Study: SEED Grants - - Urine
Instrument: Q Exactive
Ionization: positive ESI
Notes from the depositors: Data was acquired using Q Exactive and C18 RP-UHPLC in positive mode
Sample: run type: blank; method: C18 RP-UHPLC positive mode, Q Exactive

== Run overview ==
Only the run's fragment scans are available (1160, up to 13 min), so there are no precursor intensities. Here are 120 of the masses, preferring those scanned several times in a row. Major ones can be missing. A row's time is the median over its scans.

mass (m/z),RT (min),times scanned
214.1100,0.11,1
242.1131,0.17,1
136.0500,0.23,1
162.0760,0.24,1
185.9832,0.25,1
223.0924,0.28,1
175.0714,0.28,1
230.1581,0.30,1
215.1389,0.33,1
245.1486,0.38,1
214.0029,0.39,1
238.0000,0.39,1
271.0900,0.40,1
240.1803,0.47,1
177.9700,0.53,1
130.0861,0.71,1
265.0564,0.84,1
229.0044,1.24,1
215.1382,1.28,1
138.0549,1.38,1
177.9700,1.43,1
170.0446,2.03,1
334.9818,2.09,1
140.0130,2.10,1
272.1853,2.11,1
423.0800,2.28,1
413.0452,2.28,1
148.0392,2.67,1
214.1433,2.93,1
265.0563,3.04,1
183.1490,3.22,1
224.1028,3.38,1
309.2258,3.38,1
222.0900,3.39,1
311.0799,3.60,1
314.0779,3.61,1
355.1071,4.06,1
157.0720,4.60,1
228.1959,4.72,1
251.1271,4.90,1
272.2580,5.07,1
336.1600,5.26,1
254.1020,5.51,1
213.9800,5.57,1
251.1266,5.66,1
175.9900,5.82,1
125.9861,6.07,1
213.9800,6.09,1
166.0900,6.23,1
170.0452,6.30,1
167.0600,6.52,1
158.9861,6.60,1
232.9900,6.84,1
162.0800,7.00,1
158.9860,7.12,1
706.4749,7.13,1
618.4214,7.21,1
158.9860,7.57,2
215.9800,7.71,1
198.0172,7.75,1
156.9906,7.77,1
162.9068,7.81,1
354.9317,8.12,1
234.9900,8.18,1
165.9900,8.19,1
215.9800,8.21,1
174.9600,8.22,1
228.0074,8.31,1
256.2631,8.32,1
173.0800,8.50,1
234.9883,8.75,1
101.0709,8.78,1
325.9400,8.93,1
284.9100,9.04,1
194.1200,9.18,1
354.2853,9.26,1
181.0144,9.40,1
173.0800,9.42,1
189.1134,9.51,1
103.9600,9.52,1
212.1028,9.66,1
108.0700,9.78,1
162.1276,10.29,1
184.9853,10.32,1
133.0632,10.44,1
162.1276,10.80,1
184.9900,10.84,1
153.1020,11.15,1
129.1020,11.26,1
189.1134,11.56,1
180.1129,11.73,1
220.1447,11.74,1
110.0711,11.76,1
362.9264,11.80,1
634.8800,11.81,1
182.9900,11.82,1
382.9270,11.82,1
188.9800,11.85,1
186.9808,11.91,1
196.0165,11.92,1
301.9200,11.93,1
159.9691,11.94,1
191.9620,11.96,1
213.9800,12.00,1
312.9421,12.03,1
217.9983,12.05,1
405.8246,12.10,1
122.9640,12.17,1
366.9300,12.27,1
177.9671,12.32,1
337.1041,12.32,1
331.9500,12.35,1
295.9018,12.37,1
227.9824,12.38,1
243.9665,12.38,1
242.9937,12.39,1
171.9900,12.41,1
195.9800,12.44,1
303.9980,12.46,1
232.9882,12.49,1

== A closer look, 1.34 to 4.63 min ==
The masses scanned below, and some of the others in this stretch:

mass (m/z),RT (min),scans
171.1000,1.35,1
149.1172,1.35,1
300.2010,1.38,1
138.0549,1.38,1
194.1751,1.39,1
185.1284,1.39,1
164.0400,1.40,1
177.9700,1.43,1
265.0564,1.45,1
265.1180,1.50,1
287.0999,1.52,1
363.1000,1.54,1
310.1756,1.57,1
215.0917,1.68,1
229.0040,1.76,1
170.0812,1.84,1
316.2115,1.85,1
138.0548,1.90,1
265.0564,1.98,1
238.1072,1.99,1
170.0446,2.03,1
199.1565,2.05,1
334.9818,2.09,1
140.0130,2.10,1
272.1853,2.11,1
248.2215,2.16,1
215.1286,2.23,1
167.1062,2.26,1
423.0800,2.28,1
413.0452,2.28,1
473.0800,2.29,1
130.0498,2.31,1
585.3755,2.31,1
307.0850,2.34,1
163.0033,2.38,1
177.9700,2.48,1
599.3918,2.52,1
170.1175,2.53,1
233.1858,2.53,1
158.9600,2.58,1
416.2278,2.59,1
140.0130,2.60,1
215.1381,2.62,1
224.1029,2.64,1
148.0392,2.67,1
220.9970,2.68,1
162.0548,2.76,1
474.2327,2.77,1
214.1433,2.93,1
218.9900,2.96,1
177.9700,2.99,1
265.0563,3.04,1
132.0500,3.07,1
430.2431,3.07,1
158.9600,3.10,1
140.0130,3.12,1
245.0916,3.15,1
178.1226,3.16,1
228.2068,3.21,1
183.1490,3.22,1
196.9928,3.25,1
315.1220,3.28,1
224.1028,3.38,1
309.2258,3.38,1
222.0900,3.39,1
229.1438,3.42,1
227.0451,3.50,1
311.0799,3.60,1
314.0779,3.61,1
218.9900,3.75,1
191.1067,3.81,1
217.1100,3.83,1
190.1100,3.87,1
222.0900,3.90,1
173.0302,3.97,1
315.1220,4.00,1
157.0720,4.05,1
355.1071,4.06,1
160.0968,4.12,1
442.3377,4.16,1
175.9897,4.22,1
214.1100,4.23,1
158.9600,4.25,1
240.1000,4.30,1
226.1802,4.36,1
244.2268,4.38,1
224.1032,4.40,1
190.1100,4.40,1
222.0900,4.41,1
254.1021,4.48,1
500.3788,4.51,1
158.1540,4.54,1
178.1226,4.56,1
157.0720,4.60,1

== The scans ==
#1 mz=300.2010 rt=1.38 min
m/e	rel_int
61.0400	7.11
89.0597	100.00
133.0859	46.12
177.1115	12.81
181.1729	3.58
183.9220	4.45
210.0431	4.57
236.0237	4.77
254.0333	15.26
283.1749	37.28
[M+NH4]+ of C12H26O7, probably Hexaethylene glycol, OCCOCCOCCOCCOCCOCCO. Class: Organooxygen compounds.
Ranked candidates for C12H26O7 [M+NH4]+:
Hexaethylene glycol, OCCOCCOCCOCCOCCOCCO 74%
something else 26%
Peak assignments:
89.0597 = C4H9O2+
133.0859 = C6H13O3+
283.1749 = C12H27O7+ (loss of NH3)

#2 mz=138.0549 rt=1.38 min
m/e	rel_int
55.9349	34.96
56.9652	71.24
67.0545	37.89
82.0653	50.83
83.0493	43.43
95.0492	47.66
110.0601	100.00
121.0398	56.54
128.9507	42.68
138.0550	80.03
Tentative composition C7H8NO2+.
Peak assignments:
67.0545 = C5H7+ (loss of C2HNO2)
82.0653 = C5H8N+ (loss of C2O2)
83.0493 = C5H7O+ (loss of C2HNO)
95.0492 = C6H7O+ (loss of HNCO)
110.0601 = C6H8NO+ (loss of CO)
138.0550 = precursor

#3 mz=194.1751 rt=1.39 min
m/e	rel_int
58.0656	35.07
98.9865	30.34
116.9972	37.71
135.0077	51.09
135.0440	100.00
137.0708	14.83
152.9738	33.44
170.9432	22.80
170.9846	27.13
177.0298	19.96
Unassigned.

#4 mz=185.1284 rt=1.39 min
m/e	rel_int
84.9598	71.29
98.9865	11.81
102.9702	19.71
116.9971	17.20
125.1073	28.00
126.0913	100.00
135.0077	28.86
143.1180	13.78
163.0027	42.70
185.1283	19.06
Ion C9H17N2O2+, likely [M+H]+ of C9H16N2O2; structure open.

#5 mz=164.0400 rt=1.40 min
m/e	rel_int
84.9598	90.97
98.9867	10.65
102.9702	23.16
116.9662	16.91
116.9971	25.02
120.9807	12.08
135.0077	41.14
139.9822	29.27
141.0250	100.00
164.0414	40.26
No annotation.

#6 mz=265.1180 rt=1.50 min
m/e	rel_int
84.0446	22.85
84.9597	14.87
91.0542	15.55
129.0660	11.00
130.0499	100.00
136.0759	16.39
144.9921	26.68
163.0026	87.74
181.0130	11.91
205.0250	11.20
[M+H]+ of C13H16N2O4, probably Phenylacetylglutamine, NC(=O)CCC(NC(=O)Cc1ccccc1)C(=O)O.
Ranked candidates for C13H16N2O4 [M+H]+:
Phenylacetylglutamine, NC(=O)CCC(NC(=O)Cc1ccccc1)C(=O)O 90%
something else 10%
Peak assignments:
84.0446 = C4H6NO+
91.0542 = C7H7+ benzyl/tropylium
129.0660 = C5H9N2O2+
130.0499 = C5H8NO3+
136.0759 = C8H10NO+

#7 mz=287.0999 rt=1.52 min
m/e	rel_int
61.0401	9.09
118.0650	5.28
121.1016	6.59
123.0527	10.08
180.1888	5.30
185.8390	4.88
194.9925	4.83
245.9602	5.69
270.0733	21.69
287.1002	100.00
Appears at about the same time as scan 6, and the two masses fit one molecule, C13H16N2O4, as [M+H]+ there and [M+Na]+ here. So this ion is probably C13H16N2NaO4+.
Peak assignments:
118.0650 = C8H8N+
121.1016 = C9H13+
123.0527 = C4H8N2NaO+
270.0733 = C13H13NNaO4+ (loss of NH3)
287.1002 = precursor

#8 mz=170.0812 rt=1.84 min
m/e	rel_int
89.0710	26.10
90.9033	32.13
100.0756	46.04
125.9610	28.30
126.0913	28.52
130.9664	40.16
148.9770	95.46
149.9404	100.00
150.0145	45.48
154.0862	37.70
Composition C8H12NO3+; not identified further. This scan alone may not settle the call. Much of the strong signal is not assigned to this ion.

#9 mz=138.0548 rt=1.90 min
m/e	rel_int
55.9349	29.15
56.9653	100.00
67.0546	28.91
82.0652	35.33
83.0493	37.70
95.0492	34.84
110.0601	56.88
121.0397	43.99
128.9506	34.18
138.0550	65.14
Composition C7H8NO2+; not identified further.

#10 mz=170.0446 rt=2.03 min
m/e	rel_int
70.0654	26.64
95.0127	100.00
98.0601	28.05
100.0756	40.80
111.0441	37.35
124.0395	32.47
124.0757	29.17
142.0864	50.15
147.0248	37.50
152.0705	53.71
[M+H]+ of C7H7NO4; probably N-(2-furoyl)glycine, O=C(O)CNC(=O)c1ccco1 or a near isomer. Much of the strong signal is not assigned to this ion.

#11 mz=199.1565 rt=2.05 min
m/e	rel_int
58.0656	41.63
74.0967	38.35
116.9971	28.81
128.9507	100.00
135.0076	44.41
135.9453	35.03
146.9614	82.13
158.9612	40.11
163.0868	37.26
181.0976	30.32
Low-mass fragments fit 74.0967 C4H12N+, 58.0656 C3H8N+.

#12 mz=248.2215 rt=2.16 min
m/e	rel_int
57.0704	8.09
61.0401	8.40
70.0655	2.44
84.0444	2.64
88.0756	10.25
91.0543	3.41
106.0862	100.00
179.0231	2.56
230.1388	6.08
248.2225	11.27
Ion C13H30NO3+, likely [M+H]+ of C13H29NO3; structure open.
Peak assignments:
57.0704 = C4H9+
88.0756 = C4H10NO+
106.0862 = C4H12NO2+
248.2225 = precursor

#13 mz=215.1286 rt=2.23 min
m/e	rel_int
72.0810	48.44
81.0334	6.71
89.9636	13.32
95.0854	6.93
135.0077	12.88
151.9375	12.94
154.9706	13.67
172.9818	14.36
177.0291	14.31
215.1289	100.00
Low-mass fragments fit 95.0854 C7H11+, 81.0334 C5H5O+, 72.0810 C4H10N+.

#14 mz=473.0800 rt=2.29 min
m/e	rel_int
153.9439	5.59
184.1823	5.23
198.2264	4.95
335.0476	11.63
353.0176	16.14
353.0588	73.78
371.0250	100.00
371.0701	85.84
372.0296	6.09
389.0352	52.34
Ranked ion formulas (unconfirmed): C25H17N2O6S+ 0.27.

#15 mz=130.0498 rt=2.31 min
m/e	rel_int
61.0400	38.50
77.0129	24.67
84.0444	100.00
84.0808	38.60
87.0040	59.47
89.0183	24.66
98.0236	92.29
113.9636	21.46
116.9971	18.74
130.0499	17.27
Ion C5H8NO3+, likely [M+H]+ of C5H7NO3; structure open.

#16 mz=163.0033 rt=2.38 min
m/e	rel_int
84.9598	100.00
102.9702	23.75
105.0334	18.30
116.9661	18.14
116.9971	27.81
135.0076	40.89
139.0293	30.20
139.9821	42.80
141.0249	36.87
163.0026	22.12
Likely calcium adduct ion: CaC3H6N3ONa+.

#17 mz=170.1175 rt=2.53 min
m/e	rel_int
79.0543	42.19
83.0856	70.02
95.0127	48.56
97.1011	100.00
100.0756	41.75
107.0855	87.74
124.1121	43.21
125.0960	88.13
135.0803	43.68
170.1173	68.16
Composition C9H16NO2+; not identified further.
Peak assignments:
79.0543 = C6H7+ (loss of C3H9NO2)
83.0856 = C6H11+ (loss of C3H5NO2)
97.1011 = C7H13+ (loss of C2H3NO2)
100.0756 = C5H10NO+ (loss of C4H6O)
107.0855 = C8H11+ (loss of CH5NO2)
124.1121 = C8H14N+ (loss of CH2O2)
125.0960 = C8H13O+ (loss of CH3NO)
135.0803 = C9H11O+ (loss of H2O + NH3)
170.1173 = precursor

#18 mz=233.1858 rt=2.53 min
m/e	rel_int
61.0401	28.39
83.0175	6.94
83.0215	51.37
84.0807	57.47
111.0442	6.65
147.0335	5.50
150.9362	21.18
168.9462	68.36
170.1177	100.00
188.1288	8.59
Tentative composition C11H25N2O3+.
Peak assignments:
84.0807 = C5H10N+
111.0442 = C6H7O2+
170.1177 = C9H16NO2+
188.1288 = C9H18NO3+ (loss of C2H7N)

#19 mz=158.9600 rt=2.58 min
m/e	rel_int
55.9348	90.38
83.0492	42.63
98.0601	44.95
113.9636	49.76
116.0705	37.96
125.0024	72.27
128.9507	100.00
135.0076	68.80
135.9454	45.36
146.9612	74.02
Likely inorganic or metal-containing ion.

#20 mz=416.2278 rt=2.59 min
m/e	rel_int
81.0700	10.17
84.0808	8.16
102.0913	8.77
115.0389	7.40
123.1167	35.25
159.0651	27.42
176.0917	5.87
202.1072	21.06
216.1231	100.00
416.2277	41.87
Ion C20H34NO8+, likely [M+H]+ of C20H33NO8; structure open.
Peak assignments:
81.0700 = C6H9+
84.0808 = C5H10N+
102.0913 = C5H12NO+
115.0389 = C5H7O3+
123.1167 = C9H15+
159.0651 = C7H11O4+
176.0917 = C7H14NO4+
202.1072 = C9H16NO4+
216.1231 = C10H18NO4+
416.2277 = precursor

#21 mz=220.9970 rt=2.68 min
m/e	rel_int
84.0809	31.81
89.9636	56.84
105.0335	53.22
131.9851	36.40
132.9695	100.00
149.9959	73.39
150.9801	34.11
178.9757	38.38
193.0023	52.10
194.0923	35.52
Likely inorganic or metal-containing ion. This scan alone may not settle the call.

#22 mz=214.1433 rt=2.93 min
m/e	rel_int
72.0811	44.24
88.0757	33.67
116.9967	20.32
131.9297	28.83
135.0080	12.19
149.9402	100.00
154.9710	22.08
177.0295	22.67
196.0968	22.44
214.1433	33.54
Tentative composition C11H20NO3+. Much of the strong signal is not assigned to this ion.

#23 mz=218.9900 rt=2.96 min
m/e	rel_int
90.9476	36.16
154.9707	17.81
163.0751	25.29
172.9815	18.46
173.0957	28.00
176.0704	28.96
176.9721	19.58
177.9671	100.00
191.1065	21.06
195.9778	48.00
Likely inorganic or metal-containing ion.

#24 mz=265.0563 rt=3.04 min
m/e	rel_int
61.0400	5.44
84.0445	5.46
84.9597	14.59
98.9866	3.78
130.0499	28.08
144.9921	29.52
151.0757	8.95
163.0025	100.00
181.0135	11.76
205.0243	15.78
Ranked ion formulas (unconfirmed): C10H9N4O5+ 0.46. Low-mass fragments fit 130.0499 C5H8NO3+, 84.0445 C4H6NO+.

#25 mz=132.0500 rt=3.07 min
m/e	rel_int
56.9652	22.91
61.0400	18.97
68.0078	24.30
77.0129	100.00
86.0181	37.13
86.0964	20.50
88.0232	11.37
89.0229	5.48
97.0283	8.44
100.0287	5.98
Not annotated.

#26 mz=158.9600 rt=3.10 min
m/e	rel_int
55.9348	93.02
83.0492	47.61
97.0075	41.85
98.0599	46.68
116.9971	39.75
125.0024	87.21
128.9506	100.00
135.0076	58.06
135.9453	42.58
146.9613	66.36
Likely inorganic or metal-containing ion.

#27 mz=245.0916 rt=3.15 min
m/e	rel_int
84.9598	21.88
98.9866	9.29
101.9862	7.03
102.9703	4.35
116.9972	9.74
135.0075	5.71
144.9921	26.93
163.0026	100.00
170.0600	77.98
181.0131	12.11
Likely calcium adduct ion: CaC7H20NO4Na+.

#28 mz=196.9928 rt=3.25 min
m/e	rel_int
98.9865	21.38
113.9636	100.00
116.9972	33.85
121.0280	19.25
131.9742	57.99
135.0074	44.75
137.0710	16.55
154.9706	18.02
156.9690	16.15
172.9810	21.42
Likely inorganic or metal-containing ion.

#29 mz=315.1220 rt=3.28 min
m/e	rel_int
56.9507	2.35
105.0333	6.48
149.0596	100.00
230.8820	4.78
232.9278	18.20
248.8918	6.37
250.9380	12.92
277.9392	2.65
Ion C18H19O5+, likely [M+H]+ of C18H18O5; structure open. This scan alone may not settle the call.
Ranked candidates for C18H18O5 [M+H]+:
4-Hydroxyenterolactone, O=C1OCC(Cc2cccc(O)c2)C1Cc1ccc(O)c(O)c1 16%
something else 84%
Peak assignments:
105.0333 = C7H5O+
149.0596 = C9H9O2+

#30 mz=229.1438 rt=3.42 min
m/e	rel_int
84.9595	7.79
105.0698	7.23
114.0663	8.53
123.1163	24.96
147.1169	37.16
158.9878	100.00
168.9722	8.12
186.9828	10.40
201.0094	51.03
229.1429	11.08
Tentative composition C12H21O4+. This scan alone may not settle the call. Much of the strong signal is not assigned to this ion.

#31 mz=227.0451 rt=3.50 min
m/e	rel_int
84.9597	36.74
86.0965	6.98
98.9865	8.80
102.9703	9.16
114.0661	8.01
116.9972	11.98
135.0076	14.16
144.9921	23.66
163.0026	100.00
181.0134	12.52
Unassigned.

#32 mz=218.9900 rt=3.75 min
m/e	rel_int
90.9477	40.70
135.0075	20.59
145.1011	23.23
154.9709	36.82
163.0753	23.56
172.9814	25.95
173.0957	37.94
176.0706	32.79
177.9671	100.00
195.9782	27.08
Likely inorganic or metal-containing ion.

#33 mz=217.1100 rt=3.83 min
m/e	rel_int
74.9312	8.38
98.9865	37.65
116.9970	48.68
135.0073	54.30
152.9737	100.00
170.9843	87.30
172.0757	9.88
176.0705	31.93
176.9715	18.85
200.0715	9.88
No annotation.

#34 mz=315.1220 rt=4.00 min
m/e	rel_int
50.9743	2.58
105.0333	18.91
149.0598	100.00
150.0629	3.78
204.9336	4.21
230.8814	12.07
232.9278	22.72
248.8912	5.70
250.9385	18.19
Ranked ion formulas (unconfirmed): C18H19O5+ 0.61. The first would be C18H18O5 as [M+H]+. Assuming C18H19O5+: assigned ions: 149.0598 C9H9O2+, 105.0333 C7H5O+.

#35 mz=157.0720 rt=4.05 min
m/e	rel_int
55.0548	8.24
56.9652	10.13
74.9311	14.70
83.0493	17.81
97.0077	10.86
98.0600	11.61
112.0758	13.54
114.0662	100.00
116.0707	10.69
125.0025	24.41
Ion C5H9N4O2+, likely [M+H]+ of C5H8N4O2; structure open.

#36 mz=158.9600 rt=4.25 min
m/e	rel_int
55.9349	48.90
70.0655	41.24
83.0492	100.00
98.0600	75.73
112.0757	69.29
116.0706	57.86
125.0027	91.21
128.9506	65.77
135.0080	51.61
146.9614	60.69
Likely inorganic or metal-containing ion. This scan alone may not settle the call.

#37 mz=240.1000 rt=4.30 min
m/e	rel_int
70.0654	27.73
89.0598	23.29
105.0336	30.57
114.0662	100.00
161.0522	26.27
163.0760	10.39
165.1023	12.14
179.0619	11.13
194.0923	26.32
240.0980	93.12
Ion C10H14N3O4+, likely [M+H]+ of C10H13N3O4; structure open. Class: Carboxylic acids and derivatives.
Peak assignments:
70.0654 = C4H8N+
89.0598 = C4H9O2+
105.0336 = C7H5O+
114.0662 = C4H8N3O+
165.1023 = C9H13N2O+ (loss of CHNO3)
194.0923 = C9H12N3O2+ (loss of CH2O2)
240.0980 = precursor

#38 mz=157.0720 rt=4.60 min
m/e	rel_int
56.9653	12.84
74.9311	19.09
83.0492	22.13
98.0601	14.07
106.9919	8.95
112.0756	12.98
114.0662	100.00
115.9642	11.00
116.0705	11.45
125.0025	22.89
Ion C5H9N4O2+, likely [M+H]+ of C5H8N4O2; structure open.

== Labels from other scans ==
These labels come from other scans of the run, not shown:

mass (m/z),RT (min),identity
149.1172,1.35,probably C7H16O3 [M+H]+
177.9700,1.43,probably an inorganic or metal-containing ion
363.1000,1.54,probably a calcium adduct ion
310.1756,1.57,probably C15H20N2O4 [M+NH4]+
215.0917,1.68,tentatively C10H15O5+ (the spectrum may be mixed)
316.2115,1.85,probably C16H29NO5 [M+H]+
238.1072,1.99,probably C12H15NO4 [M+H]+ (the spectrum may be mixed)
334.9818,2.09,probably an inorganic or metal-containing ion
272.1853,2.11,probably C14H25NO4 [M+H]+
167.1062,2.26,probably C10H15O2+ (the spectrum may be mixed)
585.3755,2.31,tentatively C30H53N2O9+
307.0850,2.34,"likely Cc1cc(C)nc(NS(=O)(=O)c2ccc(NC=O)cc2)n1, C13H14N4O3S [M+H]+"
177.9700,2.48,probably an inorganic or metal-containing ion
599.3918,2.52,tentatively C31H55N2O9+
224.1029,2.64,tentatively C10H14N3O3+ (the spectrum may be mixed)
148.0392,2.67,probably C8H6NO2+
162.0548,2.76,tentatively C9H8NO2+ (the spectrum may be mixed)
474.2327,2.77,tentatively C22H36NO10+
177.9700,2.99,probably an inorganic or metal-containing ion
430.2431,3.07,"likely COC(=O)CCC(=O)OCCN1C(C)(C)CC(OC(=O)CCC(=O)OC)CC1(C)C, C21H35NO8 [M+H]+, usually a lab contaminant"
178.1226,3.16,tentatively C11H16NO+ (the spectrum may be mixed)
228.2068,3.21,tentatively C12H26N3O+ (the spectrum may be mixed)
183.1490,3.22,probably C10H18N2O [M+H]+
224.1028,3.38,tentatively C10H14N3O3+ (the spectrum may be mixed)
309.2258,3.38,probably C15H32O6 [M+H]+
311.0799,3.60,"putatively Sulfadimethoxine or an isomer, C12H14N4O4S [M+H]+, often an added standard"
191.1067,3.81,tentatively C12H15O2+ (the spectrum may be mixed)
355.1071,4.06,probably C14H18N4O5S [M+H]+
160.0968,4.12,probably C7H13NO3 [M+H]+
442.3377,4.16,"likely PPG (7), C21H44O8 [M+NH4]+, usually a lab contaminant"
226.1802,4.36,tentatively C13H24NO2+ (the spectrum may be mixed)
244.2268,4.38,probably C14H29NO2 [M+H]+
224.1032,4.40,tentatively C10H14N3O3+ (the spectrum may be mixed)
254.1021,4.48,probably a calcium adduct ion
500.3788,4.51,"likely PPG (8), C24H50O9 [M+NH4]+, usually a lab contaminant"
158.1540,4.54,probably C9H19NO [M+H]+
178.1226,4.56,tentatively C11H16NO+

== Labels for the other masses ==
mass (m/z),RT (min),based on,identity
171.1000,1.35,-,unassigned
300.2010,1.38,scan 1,"likely Hexaethylene glycol, C12H26O7 [M+NH4]+, usually a lab contaminant"
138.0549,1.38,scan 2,tentatively C7H8NO2+
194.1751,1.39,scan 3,unassigned
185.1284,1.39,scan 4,probably C9H16N2O2 [M+H]+
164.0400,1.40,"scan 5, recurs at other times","unassigned (perhaps background, or a peak's tail)"
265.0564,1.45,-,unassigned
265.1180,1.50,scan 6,"likely Phenylacetylglutamine, C13H16N2O4 [M+H]+"
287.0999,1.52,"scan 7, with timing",probably [M+Na]+ of the molecule that gives 265.1180 (likely Phenylacetylglutamine)
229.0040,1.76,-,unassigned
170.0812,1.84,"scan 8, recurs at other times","probably C8H12NO3+ (the spectrum may be mixed) (perhaps background, or a peak's tail)"
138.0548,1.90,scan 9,probably C7H8NO2+
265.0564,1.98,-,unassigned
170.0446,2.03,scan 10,"likely N-(2-furoyl)glycine or an isomer, C7H7NO4 [M+H]+ (the spectrum may be mixed)"
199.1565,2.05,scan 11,unassigned
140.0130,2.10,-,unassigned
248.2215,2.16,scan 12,probably C13H29NO3 [M+H]+
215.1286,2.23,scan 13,unassigned
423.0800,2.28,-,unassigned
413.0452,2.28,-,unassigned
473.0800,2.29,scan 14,unassigned
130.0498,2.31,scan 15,probably C5H7NO3 [M+H]+
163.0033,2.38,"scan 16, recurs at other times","probably a calcium adduct ion (perhaps background, or a peak's tail)"
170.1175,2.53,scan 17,C9H16NO2+
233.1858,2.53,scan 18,tentatively C11H25N2O3+
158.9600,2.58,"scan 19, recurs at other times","probably an inorganic or metal-containing ion (perhaps background, or a peak's tail)"
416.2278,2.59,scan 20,probably C20H33NO8 [M+H]+
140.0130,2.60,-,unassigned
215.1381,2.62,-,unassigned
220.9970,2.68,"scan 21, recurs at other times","probably an inorganic or metal-containing ion (perhaps background, or a peak's tail)"
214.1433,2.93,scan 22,tentatively C11H20NO3+ (the spectrum may be mixed)
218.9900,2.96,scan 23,probably an inorganic or metal-containing ion
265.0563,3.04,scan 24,unassigned
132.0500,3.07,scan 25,unassigned
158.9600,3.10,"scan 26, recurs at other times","probably an inorganic or metal-containing ion (perhaps background, or a peak's tail)"
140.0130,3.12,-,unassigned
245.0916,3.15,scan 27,probably a calcium adduct ion
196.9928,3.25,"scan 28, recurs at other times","probably an inorganic or metal-containing ion (perhaps background, or a peak's tail)"
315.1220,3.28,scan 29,probably C18H18O5 [M+H]+
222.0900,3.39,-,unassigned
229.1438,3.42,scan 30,tentatively C12H21O4+ (the spectrum may be mixed)
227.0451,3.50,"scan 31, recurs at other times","unassigned (perhaps background, or a peak's tail)"
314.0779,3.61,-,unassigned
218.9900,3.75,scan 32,probably an inorganic or metal-containing ion
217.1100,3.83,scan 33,unassigned
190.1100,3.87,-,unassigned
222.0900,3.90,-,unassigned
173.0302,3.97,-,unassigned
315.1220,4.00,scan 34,unassigned
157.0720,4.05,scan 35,probably C5H8N4O2 [M+H]+
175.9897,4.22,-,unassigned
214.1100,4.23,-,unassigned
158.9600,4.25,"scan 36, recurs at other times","probably an inorganic or metal-containing ion (perhaps background, or a peak's tail)"
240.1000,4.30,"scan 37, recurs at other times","probably C10H13N3O4 [M+H]+ (perhaps background, or a peak's tail)"
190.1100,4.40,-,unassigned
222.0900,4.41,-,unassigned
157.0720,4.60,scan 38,probably C5H8N4O2 [M+H]+

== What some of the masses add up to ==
- At 1.50 min, 2 masses probably come from one molecule, likely Phenylacetylglutamine (C13H16N2O4): 265.1180 [M+H]+ and 287.0999 [M+Na]+.